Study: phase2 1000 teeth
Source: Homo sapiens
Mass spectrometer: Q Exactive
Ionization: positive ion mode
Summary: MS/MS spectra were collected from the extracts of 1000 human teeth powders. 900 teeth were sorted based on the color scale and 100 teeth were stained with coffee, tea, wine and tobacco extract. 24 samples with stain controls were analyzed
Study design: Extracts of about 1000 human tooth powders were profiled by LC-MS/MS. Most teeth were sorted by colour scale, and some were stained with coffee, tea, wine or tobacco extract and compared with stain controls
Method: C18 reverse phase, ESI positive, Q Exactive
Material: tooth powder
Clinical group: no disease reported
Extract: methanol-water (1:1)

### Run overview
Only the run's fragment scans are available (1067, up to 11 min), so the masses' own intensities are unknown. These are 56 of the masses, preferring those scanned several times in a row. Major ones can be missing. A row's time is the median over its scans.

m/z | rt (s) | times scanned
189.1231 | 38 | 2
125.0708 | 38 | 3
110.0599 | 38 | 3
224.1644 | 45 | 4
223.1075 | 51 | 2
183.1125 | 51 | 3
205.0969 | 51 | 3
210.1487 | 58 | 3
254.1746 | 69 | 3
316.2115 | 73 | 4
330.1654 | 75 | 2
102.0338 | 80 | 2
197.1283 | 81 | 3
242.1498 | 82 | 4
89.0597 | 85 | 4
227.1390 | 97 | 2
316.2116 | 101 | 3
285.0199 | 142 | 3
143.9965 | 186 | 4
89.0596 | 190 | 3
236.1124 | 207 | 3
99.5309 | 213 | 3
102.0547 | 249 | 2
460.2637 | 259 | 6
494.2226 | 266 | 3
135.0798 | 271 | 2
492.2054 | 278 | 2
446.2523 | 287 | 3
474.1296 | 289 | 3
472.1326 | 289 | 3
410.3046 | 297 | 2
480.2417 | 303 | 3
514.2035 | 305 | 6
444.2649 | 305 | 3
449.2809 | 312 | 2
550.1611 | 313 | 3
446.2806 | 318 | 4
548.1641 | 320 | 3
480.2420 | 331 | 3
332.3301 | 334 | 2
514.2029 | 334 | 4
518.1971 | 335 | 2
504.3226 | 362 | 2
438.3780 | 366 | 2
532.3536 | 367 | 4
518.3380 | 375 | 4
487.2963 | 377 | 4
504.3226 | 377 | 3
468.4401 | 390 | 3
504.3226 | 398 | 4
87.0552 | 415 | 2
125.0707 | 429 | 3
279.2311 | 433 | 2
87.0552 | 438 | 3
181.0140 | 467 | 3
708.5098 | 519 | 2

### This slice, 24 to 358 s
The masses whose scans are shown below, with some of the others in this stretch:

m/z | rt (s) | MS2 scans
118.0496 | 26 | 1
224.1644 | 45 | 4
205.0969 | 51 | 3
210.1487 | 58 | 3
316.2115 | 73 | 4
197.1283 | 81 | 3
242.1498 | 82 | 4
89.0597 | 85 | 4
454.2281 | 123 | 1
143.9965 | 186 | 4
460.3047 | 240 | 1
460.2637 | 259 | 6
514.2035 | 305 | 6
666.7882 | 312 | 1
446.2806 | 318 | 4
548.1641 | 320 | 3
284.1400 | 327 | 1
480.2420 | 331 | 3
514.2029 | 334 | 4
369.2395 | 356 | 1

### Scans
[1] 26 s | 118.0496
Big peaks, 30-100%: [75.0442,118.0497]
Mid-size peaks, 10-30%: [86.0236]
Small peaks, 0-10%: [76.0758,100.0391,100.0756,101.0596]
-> Likely formula C4H7NO3 ([M+H]+, ion C4H8NO3+).
Chance of each structure for C4H7NO3 [M+H]+:
methyl 3-amino-3-oxopropanoate, COC(=O)CC(N)=O (9%)
4-methoxy-1,3-oxazolidin-2-one, COC1COC(=O)N1 (6%)
other (85%)

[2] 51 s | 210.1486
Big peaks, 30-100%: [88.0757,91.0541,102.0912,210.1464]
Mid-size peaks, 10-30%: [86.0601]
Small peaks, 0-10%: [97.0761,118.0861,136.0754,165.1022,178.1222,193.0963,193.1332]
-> Low-mass fragments fit 118.0861 C5H12NO2+, 102.0912 C5H12NO+, 91.0541 C7H7+, 88.0757 C4H10NO+, 86.0601 C4H8NO+. Tentative formulas, best first: C12H20NO2+ 0.56. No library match.

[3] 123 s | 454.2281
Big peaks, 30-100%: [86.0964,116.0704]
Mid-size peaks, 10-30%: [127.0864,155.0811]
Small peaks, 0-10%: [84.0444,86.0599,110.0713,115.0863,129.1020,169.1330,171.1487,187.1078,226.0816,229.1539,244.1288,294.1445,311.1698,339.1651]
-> Tentative composition C20H32N5O7+.

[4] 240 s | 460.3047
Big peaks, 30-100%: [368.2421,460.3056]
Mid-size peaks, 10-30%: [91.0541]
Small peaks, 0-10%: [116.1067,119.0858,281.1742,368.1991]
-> Tentative composition C27H42NO5+.

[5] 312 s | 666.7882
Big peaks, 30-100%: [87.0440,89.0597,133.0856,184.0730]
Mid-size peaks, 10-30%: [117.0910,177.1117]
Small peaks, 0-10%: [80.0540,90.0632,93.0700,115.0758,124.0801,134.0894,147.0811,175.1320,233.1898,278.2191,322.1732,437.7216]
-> Low-mass fragments fit 133.0856 C6H13O3+, 117.0910 C6H13O2+, 115.0758 C6H11O2+, 89.0597 C4H9O2+, 87.0440 C4H7O2+. No formula scored well. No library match.

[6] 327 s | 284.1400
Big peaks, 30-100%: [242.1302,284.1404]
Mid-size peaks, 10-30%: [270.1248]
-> Losses from the precursor: C2H2O to 242.1302. Tentative composition C15H23ClNO2+. Class: Benzene and substituted derivatives.

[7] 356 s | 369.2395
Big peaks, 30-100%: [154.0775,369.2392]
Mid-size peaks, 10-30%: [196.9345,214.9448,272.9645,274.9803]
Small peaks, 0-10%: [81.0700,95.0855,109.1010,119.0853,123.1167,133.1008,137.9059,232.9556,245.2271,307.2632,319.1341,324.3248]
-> The ion is C22H34NaO3+. Another ion of the same compound would help confirm this.

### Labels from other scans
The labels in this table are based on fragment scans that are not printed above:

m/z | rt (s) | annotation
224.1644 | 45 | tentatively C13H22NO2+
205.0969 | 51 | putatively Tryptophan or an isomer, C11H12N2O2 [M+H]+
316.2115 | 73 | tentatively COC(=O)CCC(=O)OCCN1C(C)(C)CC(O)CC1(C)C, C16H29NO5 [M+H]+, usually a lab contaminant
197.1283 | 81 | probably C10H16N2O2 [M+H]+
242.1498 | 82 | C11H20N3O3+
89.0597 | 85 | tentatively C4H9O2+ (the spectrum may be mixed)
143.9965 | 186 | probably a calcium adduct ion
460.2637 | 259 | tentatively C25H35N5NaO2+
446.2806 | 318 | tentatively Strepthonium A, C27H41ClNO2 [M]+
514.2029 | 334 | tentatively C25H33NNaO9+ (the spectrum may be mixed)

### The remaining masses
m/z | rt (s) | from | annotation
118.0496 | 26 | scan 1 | probably C4H7NO3 [M+H]+
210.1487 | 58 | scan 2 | unlabelled
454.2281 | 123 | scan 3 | tentatively C20H32N5O7+
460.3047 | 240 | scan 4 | tentatively C27H42NO5+
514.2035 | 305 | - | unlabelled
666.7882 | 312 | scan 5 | unlabelled
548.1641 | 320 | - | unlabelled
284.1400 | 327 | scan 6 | tentatively C15H23ClNO2+
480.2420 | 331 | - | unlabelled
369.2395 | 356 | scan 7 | probably C22H34NaO3+